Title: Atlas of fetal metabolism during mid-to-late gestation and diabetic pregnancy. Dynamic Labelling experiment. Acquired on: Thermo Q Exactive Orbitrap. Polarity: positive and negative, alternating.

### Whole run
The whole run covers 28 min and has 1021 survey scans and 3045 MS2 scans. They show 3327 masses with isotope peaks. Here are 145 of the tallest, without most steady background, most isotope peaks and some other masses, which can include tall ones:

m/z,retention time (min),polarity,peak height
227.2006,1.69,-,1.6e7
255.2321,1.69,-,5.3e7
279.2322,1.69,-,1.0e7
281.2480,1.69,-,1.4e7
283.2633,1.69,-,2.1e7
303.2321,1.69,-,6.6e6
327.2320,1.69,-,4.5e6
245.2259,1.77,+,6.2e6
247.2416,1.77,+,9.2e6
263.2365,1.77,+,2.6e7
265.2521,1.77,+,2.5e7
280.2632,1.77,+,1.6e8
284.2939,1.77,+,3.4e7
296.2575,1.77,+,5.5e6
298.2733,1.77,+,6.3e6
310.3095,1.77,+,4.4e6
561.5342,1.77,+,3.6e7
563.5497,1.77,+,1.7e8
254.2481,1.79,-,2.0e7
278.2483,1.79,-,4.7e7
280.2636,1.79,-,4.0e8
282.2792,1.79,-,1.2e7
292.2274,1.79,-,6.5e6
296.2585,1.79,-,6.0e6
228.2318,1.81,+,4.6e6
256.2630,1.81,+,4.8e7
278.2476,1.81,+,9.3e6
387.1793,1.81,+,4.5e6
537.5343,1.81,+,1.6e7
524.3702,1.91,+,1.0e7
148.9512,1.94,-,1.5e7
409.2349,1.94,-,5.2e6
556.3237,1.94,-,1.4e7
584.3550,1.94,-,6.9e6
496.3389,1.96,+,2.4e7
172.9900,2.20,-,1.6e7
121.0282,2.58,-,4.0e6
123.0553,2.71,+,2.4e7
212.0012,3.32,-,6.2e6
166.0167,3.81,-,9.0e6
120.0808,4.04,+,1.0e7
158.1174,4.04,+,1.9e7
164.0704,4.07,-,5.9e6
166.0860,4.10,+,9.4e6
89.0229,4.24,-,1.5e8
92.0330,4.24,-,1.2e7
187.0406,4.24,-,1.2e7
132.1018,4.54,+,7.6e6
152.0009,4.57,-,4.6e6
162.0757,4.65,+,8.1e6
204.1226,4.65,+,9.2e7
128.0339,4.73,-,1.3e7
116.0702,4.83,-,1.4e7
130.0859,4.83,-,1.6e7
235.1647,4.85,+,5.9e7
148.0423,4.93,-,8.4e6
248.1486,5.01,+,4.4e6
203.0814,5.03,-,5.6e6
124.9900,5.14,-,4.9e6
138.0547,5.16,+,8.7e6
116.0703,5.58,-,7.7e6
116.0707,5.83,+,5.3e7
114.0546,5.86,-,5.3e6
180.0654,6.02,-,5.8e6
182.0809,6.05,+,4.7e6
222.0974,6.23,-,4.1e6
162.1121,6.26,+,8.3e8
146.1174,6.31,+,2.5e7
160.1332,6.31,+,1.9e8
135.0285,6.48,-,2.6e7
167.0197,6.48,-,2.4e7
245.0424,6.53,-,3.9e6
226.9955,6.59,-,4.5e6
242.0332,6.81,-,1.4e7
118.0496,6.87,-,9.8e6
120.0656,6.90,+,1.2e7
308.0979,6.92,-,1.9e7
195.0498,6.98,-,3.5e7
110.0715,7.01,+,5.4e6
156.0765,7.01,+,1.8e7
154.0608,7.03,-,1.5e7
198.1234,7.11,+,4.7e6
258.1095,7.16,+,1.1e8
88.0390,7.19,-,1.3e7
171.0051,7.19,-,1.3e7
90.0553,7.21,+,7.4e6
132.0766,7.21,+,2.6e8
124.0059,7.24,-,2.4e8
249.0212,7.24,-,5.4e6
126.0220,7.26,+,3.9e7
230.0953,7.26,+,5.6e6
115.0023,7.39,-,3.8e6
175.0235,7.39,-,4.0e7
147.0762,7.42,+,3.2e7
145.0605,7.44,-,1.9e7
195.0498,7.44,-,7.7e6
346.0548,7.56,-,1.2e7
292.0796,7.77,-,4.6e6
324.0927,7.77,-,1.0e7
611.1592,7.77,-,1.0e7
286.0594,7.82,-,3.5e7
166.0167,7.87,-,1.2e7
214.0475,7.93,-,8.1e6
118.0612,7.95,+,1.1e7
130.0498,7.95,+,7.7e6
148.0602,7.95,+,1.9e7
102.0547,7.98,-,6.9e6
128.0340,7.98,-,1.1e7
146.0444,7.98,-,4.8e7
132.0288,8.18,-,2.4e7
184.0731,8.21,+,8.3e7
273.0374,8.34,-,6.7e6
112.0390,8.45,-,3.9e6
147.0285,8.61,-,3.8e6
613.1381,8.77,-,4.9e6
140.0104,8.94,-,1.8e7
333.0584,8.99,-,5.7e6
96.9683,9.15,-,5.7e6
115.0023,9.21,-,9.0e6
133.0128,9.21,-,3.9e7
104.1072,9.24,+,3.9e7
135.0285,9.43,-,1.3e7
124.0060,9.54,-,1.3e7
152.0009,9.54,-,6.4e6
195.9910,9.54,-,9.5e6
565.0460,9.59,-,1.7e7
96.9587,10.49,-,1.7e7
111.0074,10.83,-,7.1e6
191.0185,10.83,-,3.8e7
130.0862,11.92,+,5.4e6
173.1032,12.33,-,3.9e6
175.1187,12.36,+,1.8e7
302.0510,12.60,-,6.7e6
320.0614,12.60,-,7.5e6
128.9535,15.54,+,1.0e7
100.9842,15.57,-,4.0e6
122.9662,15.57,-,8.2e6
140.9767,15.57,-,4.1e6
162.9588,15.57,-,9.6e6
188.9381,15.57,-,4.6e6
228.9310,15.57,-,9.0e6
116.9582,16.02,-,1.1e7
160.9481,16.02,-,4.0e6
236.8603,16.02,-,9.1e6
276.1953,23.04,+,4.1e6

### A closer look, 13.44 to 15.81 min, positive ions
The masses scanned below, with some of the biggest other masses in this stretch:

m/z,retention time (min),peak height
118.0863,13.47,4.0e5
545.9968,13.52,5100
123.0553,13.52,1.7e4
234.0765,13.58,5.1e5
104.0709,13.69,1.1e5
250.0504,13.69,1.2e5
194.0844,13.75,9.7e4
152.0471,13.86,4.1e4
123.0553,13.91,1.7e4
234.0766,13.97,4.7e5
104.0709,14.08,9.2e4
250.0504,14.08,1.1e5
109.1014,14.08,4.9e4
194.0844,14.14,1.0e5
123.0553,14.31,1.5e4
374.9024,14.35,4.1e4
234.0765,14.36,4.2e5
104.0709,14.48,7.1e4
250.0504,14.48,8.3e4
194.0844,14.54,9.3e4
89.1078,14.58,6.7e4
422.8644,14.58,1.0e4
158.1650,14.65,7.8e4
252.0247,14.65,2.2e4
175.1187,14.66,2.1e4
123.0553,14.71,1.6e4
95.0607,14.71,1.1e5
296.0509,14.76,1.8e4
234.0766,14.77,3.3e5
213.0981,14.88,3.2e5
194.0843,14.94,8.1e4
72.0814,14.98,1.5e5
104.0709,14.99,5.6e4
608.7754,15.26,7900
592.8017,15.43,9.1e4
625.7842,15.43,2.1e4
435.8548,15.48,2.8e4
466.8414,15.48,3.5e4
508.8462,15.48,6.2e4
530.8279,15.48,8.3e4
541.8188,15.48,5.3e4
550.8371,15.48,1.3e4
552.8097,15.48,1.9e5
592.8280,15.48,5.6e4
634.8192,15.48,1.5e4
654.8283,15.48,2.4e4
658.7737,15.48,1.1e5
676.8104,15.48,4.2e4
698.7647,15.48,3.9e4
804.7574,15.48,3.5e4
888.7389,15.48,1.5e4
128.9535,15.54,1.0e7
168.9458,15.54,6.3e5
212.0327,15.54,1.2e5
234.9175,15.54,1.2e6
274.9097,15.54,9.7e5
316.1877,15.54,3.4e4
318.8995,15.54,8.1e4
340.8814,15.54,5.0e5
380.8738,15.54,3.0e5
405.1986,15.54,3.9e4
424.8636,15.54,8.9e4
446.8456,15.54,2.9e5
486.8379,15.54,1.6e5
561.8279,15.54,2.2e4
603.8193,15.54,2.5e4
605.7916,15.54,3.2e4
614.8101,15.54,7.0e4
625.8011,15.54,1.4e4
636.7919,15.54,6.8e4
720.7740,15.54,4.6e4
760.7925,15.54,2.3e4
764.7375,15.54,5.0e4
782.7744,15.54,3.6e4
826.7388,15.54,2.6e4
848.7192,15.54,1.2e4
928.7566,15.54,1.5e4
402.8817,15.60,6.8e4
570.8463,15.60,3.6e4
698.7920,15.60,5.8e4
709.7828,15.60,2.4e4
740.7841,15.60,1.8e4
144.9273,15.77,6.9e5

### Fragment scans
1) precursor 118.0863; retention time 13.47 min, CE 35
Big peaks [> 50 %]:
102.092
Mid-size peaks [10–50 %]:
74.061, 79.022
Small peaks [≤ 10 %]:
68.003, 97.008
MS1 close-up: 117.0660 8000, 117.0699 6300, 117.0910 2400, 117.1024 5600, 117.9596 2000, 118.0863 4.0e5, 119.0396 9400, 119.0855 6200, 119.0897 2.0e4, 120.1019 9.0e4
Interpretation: Ion formula C5H12NO2+; adduct and structure open.

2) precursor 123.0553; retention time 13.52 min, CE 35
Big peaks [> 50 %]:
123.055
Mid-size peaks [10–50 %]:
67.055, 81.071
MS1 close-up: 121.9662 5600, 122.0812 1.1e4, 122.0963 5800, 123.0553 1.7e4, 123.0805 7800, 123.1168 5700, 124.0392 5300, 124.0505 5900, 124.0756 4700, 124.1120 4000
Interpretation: Ion formula C6H7N2O+; adduct and structure open. This scan alone may not settle the call. The spectrum may be mixed.

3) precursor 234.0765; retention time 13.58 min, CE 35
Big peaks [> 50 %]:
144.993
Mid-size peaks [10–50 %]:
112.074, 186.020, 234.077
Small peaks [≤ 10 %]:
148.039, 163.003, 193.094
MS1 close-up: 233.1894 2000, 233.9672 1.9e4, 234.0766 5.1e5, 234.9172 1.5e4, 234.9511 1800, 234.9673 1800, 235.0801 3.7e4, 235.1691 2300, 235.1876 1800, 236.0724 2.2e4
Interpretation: Tentatively C[N+](C)(CCO)CCCS(=O)(=O)[O-] (C7H17NO4S, [M+Na]+). (p = 0.53). Class: Organic sulfonic acids and derivatives.
Fragment ions: 234.077 = C7H17NNaO4S+ precursor; 144.993 = C3H6NaO3S+ (loss of C4H11NO); 112.074 = C4H11NNaO+
Chance of each structure for C7H17NO4S [M+Na]+: C[N+](C)(CCO)CCCS(=O)(=O)[O-] (0.53); other (0.47)

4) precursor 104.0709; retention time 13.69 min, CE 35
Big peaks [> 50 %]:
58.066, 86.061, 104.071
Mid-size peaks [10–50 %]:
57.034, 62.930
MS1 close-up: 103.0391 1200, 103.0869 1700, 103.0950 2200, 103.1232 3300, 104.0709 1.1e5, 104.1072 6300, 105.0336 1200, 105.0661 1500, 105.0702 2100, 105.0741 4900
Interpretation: Tentatively 3-aminoisobutanoic acid, CC(CN)C(=O)O or a related isomer (C4H9NO2, [M+H]+). (p = 0.57).
Fragment ions: 104.071 = C4H10NO2+ precursor; 86.061 = C4H8NO+ (loss of H2O); 58.066 = C3H8N+ (loss of CH2O2); 57.034 = C3H5O+ (loss of CH5NO)
Chance of each structure for C4H9NO2 [M+H]+: 3-aminoisobutanoic acid, CC(CN)C(=O)O (0.35); other (0.65)

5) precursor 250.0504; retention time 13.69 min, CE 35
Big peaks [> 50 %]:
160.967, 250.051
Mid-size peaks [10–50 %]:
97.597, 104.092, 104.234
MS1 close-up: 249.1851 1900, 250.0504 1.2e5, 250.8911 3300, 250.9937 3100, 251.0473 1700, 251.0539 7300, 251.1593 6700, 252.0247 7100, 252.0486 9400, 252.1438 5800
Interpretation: Ion formula C7H17KNO4S+; adduct and structure open. Another ion of the same compound would help confirm this.

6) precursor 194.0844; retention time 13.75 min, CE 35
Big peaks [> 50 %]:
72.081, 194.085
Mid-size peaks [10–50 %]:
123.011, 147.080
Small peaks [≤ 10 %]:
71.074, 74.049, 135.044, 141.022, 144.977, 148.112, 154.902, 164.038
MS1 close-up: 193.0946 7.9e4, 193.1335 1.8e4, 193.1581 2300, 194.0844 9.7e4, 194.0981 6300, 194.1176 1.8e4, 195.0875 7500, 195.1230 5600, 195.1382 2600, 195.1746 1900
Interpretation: Ion formula probably C7H16NO3S+. (p = 0.77).
Fragment ions: 194.085 = C7H16NO3S+ precursor; 164.038 = C5H10NO3S+ (loss of C2H6); 123.011 = C3H7O3S+ (loss of C4H9N); 72.081 = C4H10N+

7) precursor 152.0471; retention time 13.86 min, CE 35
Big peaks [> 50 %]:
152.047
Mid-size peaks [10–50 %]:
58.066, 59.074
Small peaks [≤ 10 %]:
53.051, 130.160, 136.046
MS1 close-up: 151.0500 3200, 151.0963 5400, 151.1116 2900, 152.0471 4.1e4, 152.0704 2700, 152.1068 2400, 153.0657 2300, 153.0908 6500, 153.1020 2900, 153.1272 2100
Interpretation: Small ions: 58.066 C3H8N+. Tentative formulas, best first: C4H11NO3P+ 0.10. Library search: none.

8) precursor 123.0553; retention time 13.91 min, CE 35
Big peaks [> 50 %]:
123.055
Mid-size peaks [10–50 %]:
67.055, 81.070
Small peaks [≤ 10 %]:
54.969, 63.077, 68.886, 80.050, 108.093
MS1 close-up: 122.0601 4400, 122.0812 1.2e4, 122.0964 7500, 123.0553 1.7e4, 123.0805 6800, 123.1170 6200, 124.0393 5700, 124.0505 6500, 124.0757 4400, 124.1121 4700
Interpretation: Ion formula C6H7N2O+; adduct and structure open. This scan alone may not settle the call. The spectrum may be mixed.

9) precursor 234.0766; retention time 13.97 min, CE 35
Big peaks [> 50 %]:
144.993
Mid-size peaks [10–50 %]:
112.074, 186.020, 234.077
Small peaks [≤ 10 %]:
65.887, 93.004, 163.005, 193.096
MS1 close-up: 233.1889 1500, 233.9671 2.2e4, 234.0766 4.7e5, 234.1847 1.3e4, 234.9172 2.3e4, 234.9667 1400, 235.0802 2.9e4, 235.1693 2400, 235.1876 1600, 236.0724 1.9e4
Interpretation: Tentatively C[N+](C)(CCO)CCCS(=O)(=O)[O-] (C7H17NO4S, [M+Na]+). (p = 0.53). Class: Organic sulfonic acids and derivatives.
Fragment ions: 234.077 = C7H17NNaO4S+ precursor; 144.993 = C3H6NaO3S+ (loss of C4H11NO); 112.074 = C4H11NNaO+
Chance of each structure for C7H17NO4S [M+Na]+: C[N+](C)(CCO)CCCS(=O)(=O)[O-] (0.53); other (0.47)

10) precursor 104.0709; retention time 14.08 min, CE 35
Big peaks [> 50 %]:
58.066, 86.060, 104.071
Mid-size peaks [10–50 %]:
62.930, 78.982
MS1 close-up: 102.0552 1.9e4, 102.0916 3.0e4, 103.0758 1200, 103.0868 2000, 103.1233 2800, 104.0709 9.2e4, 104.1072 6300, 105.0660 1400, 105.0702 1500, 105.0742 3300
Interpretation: Ion formula probably C4H10NO2+. (p = 0.76).
Fragment ions: 104.071 = C4H10NO2+ precursor; 86.060 = C4H8NO+ (loss of H2O); 58.066 = C3H8N+ (loss of CH2O2)

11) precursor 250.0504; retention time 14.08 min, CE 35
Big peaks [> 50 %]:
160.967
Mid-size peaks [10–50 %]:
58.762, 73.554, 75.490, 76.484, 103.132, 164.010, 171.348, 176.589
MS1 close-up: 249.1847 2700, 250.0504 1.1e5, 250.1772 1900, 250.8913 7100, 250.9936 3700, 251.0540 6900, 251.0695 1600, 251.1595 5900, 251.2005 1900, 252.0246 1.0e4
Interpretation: Ion formula C7H17KNO4S+; adduct and structure open. Another ion of the same compound would help confirm this. Some main peaks are unassigned, so the spectrum may be mixed.

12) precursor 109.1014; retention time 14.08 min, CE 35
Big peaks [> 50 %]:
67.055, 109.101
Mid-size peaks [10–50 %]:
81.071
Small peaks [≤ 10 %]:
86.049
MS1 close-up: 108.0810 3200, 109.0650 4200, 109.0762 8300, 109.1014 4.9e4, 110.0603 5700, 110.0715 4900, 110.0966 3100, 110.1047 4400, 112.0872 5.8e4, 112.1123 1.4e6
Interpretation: Ion formula C8H13+; adduct and structure open. This scan alone may not settle the call. (p = 0.97).
Fragment ions: 109.101 = C8H13+ precursor; 81.071 = C6H9+ (loss of C2H4); 67.055 = C5H7+ (loss of C3H6)

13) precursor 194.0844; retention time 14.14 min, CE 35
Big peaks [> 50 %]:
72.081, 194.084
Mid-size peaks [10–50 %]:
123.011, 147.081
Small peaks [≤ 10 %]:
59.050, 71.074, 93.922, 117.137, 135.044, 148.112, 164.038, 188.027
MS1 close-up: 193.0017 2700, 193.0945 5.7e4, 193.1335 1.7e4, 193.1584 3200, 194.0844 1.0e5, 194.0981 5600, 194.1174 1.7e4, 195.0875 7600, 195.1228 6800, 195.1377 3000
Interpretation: Ion formula probably C7H16NO3S+. (p = 0.77).
Fragment ions: 194.084 = C7H16NO3S+ precursor; 164.038 = C5H10NO3S+ (loss of C2H6); 123.011 = C3H7O3S+ (loss of C4H9N); 72.081 = C4H10N+

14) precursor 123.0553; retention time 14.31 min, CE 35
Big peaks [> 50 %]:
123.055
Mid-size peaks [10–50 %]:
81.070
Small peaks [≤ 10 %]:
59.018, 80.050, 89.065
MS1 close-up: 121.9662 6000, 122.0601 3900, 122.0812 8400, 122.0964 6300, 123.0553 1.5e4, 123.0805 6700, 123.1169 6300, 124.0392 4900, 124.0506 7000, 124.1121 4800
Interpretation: Ion formula probably C6H7N2O+. The spectrum may be mixed.

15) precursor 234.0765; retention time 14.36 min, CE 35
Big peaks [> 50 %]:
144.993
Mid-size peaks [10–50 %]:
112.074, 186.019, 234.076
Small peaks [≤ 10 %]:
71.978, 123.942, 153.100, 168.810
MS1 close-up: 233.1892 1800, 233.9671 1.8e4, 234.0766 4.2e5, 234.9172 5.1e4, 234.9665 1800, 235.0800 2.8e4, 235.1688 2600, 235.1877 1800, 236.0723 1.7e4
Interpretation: Tentatively C[N+](C)(CCO)CCCS(=O)(=O)[O-] (C7H17NO4S, [M+Na]+). (p = 0.52). Class: Organic sulfonic acids and derivatives.
Fragment ions: 234.076 = C7H17NNaO4S+ precursor; 144.993 = C3H6NaO3S+ (loss of C4H11NO); 112.074 = C4H11NNaO+
Chance of each structure for C7H17NO4S [M+Na]+: C[N+](C)(CCO)CCCS(=O)(=O)[O-] (0.52); other (0.48)

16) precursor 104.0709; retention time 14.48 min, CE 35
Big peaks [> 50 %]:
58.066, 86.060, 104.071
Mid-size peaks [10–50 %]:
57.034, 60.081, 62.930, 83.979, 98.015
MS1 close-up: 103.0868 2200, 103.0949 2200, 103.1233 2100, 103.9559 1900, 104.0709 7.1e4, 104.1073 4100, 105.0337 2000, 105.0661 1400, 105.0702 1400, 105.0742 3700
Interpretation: Likely formula C4H9NO2 ([M+H]+, ion C4H10NO2+). This scan alone may not settle the call. (p = 0.72).
Fragment ions: 104.071 = C4H10NO2+ precursor; 86.060 = C4H8NO+ (loss of H2O); 60.081 = C3H10N+ (loss of CO2); 58.066 = C3H8N+ (loss of CH2O2); 57.034 = C3H5O+ (loss of CH5NO)
Chance of each structure for C4H9NO2 [M+H]+: 3-aminoisobutanoic acid, CC(CN)C(=O)O (0.10); other (0.90)

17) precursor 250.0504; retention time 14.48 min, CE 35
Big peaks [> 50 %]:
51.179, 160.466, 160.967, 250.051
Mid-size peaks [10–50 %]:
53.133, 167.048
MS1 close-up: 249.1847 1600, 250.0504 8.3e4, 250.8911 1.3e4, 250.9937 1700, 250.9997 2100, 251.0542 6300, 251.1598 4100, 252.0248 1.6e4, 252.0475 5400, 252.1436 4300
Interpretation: Ion formula C7H17KNO4S+; adduct and structure open. Another ion of the same compound would help confirm this.

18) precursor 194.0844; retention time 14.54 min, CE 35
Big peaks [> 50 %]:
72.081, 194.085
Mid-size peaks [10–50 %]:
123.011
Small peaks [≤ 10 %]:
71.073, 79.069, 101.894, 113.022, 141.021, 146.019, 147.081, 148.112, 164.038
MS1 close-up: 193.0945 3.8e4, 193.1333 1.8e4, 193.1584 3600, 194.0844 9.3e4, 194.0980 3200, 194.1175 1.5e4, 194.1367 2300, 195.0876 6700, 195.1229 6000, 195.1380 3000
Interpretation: Ion formula probably C7H16NO3S+. (p = 0.77).
Fragment ions: 194.085 = C7H16NO3S+ precursor; 164.038 = C5H10NO3S+ (loss of C2H6); 123.011 = C3H7O3S+ (loss of C4H9N); 72.081 = C4H10N+

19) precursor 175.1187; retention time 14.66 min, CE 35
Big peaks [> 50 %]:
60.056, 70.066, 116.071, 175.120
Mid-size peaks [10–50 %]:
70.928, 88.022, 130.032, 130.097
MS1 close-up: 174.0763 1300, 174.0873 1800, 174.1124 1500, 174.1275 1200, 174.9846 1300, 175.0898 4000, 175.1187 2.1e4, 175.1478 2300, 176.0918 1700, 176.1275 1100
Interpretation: Tentatively Arginine, NC(N)=NCCCC(N)C(=O)O (C6H14N4O2, [M+H]+). (p = 0.69). Class: Carboxylic acids and derivatives.
Fragment ions: 175.120 = C6H15N4O2+ precursor; 130.097 = C5H12N3O+ (loss of CH3NO); 116.071 = C5H10NO2+ (loss of CH5N3); 70.066 = C4H8N+
Chance of each structure for C6H14N4O2 [M+H]+: Arginine, NC(N)=NCCCC(N)C(=O)O (0.69); other (0.31)

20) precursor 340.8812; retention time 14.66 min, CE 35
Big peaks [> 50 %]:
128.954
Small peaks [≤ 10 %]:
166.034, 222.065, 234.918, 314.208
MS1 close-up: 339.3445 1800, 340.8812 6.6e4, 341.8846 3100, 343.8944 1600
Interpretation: Reads as inorganic or metal-containing ion. (p = 0.65)

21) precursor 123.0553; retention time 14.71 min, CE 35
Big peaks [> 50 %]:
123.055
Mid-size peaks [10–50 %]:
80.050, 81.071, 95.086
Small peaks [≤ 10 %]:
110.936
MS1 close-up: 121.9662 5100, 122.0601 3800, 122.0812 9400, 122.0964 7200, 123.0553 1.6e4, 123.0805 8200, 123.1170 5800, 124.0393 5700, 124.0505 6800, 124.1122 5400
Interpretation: Ion formula probably C6H7N2O+. The spectrum may be mixed.

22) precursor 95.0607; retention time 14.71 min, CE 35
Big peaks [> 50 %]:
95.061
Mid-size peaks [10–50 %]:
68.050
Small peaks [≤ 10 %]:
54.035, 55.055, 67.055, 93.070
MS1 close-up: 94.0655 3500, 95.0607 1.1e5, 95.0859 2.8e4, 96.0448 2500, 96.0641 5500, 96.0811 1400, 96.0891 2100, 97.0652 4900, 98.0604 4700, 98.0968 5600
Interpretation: Likely formula C5H6N2 ([M+H]+, ion C5H7N2+). (p = 0.75).
Fragment ions: 95.061 = C5H7N2+ precursor; 68.050 = C4H6N+ (loss of HCN); 55.055 = C4H7+ (loss of CN2); 54.035 = C3H4N+ (loss of C2H3N)
Chance of each structure for C5H6N2 [M+H]+: 2-methylpyrazine, Cc1cnccn1 (0.18); 1-Vinylimidazole, C=Cn1ccnc1 (0.07); other (0.75)

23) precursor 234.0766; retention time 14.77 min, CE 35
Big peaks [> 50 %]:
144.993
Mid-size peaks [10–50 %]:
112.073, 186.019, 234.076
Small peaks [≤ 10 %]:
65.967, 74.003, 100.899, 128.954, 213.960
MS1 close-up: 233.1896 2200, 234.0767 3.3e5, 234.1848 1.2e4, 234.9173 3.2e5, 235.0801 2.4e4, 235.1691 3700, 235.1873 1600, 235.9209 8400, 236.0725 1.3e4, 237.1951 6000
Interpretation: Tentatively C[N+](C)(CCO)CCCS(=O)(=O)[O-] (C7H17NO4S, [M+Na]+). (p = 0.52). Class: Organic sulfonic acids and derivatives.
Fragment ions: 234.076 = C7H17NNaO4S+ precursor; 144.993 = C3H6NaO3S+ (loss of C4H11NO); 112.073 = C4H11NNaO+
Chance of each structure for C7H17NO4S [M+Na]+: C[N+](C)(CCO)CCCS(=O)(=O)[O-] (0.52); other (0.48)

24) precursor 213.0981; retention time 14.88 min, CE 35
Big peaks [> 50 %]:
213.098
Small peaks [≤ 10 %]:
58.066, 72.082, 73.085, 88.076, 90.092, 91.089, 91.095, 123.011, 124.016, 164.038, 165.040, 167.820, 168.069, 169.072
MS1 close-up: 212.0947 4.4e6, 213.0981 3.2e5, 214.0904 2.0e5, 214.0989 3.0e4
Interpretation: Ion formula C7H18NO4S+; adduct and structure open. (p = 0.98) Class: Organic sulfonic acids and derivatives. The selected precursor is its M+1 isotope peak.

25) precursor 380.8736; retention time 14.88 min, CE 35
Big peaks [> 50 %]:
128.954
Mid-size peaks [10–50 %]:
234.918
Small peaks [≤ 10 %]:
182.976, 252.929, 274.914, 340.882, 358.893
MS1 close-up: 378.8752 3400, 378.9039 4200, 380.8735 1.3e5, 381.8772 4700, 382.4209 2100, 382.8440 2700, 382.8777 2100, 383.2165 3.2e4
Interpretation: Reads as inorganic or metal-containing ion. (p = 0.80)

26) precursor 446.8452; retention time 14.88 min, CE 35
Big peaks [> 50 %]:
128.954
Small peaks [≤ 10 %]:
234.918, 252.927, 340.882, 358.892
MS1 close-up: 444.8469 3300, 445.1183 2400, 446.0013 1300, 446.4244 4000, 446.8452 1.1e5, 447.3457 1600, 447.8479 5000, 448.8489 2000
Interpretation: Reads as inorganic or metal-containing ion. (p = 0.80)

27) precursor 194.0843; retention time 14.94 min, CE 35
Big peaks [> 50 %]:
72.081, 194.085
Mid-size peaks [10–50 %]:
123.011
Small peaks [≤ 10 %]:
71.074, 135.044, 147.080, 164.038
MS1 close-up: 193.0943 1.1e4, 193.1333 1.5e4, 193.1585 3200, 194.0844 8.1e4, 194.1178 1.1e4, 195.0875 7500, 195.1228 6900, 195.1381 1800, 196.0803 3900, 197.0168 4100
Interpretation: Ion formula probably C7H16NO3S+. (p = 0.77).
Fragment ions: 194.085 = C7H16NO3S+ precursor; 164.038 = C5H10NO3S+ (loss of C2H6); 123.011 = C3H7O3S+ (loss of C4H9N); 72.081 = C4H10N+

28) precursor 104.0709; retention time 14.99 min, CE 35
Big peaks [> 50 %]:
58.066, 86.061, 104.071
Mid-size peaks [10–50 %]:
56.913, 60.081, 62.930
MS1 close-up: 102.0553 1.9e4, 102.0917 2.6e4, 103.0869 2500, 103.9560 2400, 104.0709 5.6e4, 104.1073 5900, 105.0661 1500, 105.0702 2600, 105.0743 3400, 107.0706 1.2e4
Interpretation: Ion formula probably C4H10NO2+. (p = 0.90).
Fragment ions: 104.071 = C4H10NO2+ precursor; 86.061 = C4H8NO+ (loss of H2O); 60.081 = C3H10N+ (loss of CO2); 58.066 = C3H8N+ (loss of CH2O2)

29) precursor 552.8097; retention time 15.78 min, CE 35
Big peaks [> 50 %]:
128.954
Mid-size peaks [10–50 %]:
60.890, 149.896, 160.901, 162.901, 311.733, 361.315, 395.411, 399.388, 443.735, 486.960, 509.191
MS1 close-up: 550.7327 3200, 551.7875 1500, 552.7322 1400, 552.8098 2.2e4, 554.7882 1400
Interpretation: Reads as inorganic or metal-containing ion. (p = 0.65)

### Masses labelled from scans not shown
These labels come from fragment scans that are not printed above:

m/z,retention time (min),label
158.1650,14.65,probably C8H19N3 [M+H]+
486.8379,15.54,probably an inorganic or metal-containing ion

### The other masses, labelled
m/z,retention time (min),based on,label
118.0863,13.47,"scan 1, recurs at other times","probably C5H12NO2+ (perhaps background, or a peak's tail)"
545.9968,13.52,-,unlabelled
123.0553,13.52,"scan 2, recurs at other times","probably C6H7N2O+ (the spectrum may be mixed) (perhaps background, or a peak's tail)"
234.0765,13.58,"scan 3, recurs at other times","tentatively C[N+](C)(CCO)CCCS(=O)(=O)[O-], C7H17NO4S [M+Na]+, usually a lab contaminant (perhaps background, or a peak's tail)"
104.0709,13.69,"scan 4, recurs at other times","tentatively 3-aminoisobutanoic acid or an isomer, C4H9NO2 [M+H]+ (perhaps background, or a peak's tail)"
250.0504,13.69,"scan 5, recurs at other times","probably C7H17KNO4S+ (perhaps background, or a peak's tail)"
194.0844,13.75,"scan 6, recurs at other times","tentatively C7H16NO3S+ (perhaps background, or a peak's tail)"
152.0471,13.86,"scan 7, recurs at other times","unlabelled (perhaps background, or a peak's tail)"
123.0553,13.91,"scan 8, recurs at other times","probably C6H7N2O+ (the spectrum may be mixed) (perhaps background, or a peak's tail)"
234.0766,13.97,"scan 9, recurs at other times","tentatively C[N+](C)(CCO)CCCS(=O)(=O)[O-], C7H17NO4S [M+Na]+, usually a lab contaminant (perhaps background, or a peak's tail)"
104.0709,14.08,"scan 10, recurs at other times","tentatively C4H10NO2+ (perhaps background, or a peak's tail)"
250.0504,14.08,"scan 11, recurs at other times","probably C7H17KNO4S+ (the spectrum may be mixed) (perhaps background, or a peak's tail)"
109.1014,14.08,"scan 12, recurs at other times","probably C8H13+ (perhaps background, or a peak's tail)"
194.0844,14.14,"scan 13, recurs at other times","tentatively C7H16NO3S+ (perhaps background, or a peak's tail)"
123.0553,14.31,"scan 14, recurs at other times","tentatively C6H7N2O+ (the spectrum may be mixed) (perhaps background, or a peak's tail)"
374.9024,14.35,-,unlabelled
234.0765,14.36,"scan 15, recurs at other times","tentatively C[N+](C)(CCO)CCCS(=O)(=O)[O-], C7H17NO4S [M+Na]+, usually a lab contaminant (perhaps background, or a peak's tail)"
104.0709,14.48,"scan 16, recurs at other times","probably C4H9NO2 [M+H]+ (perhaps background, or a peak's tail)"
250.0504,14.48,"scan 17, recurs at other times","probably C7H17KNO4S+ (perhaps background, or a peak's tail)"
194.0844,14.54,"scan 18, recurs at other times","tentatively C7H16NO3S+ (perhaps background, or a peak's tail)"
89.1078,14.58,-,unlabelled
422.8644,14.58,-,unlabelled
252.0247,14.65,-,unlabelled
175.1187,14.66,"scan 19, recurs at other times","tentatively Arginine, C6H14N4O2 [M+H]+ (perhaps background, or a peak's tail)"
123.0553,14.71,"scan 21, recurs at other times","tentatively C6H7N2O+ (the spectrum may be mixed) (perhaps background, or a peak's tail)"
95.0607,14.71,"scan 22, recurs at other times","probably C5H6N2 [M+H]+ (perhaps background, or a peak's tail)"
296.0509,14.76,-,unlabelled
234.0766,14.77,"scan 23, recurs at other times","tentatively C[N+](C)(CCO)CCCS(=O)(=O)[O-], C7H17NO4S [M+Na]+, usually a lab contaminant (perhaps background, or a peak's tail)"
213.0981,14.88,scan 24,perhaps an isotope peak of C7H18NO4S+
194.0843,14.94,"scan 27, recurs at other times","tentatively C7H16NO3S+ (perhaps background, or a peak's tail)"
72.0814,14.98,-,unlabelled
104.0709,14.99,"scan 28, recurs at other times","tentatively C4H10NO2+ (perhaps background, or a peak's tail)"
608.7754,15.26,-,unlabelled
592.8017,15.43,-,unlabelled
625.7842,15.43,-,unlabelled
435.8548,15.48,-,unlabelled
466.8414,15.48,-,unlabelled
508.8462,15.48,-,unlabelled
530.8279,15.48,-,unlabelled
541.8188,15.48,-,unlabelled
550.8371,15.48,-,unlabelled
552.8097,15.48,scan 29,probably an inorganic or metal-containing ion
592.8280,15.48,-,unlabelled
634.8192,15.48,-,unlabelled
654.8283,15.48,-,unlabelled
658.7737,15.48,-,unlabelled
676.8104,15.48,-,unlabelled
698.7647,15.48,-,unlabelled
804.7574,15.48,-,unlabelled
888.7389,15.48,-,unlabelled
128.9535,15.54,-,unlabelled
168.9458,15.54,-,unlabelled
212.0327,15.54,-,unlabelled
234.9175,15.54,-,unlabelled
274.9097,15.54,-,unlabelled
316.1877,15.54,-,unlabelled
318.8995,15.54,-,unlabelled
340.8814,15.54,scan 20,probably an inorganic or metal-containing ion
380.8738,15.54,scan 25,probably an inorganic or metal-containing ion
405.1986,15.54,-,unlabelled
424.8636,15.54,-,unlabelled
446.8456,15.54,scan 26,probably an inorganic or metal-containing ion
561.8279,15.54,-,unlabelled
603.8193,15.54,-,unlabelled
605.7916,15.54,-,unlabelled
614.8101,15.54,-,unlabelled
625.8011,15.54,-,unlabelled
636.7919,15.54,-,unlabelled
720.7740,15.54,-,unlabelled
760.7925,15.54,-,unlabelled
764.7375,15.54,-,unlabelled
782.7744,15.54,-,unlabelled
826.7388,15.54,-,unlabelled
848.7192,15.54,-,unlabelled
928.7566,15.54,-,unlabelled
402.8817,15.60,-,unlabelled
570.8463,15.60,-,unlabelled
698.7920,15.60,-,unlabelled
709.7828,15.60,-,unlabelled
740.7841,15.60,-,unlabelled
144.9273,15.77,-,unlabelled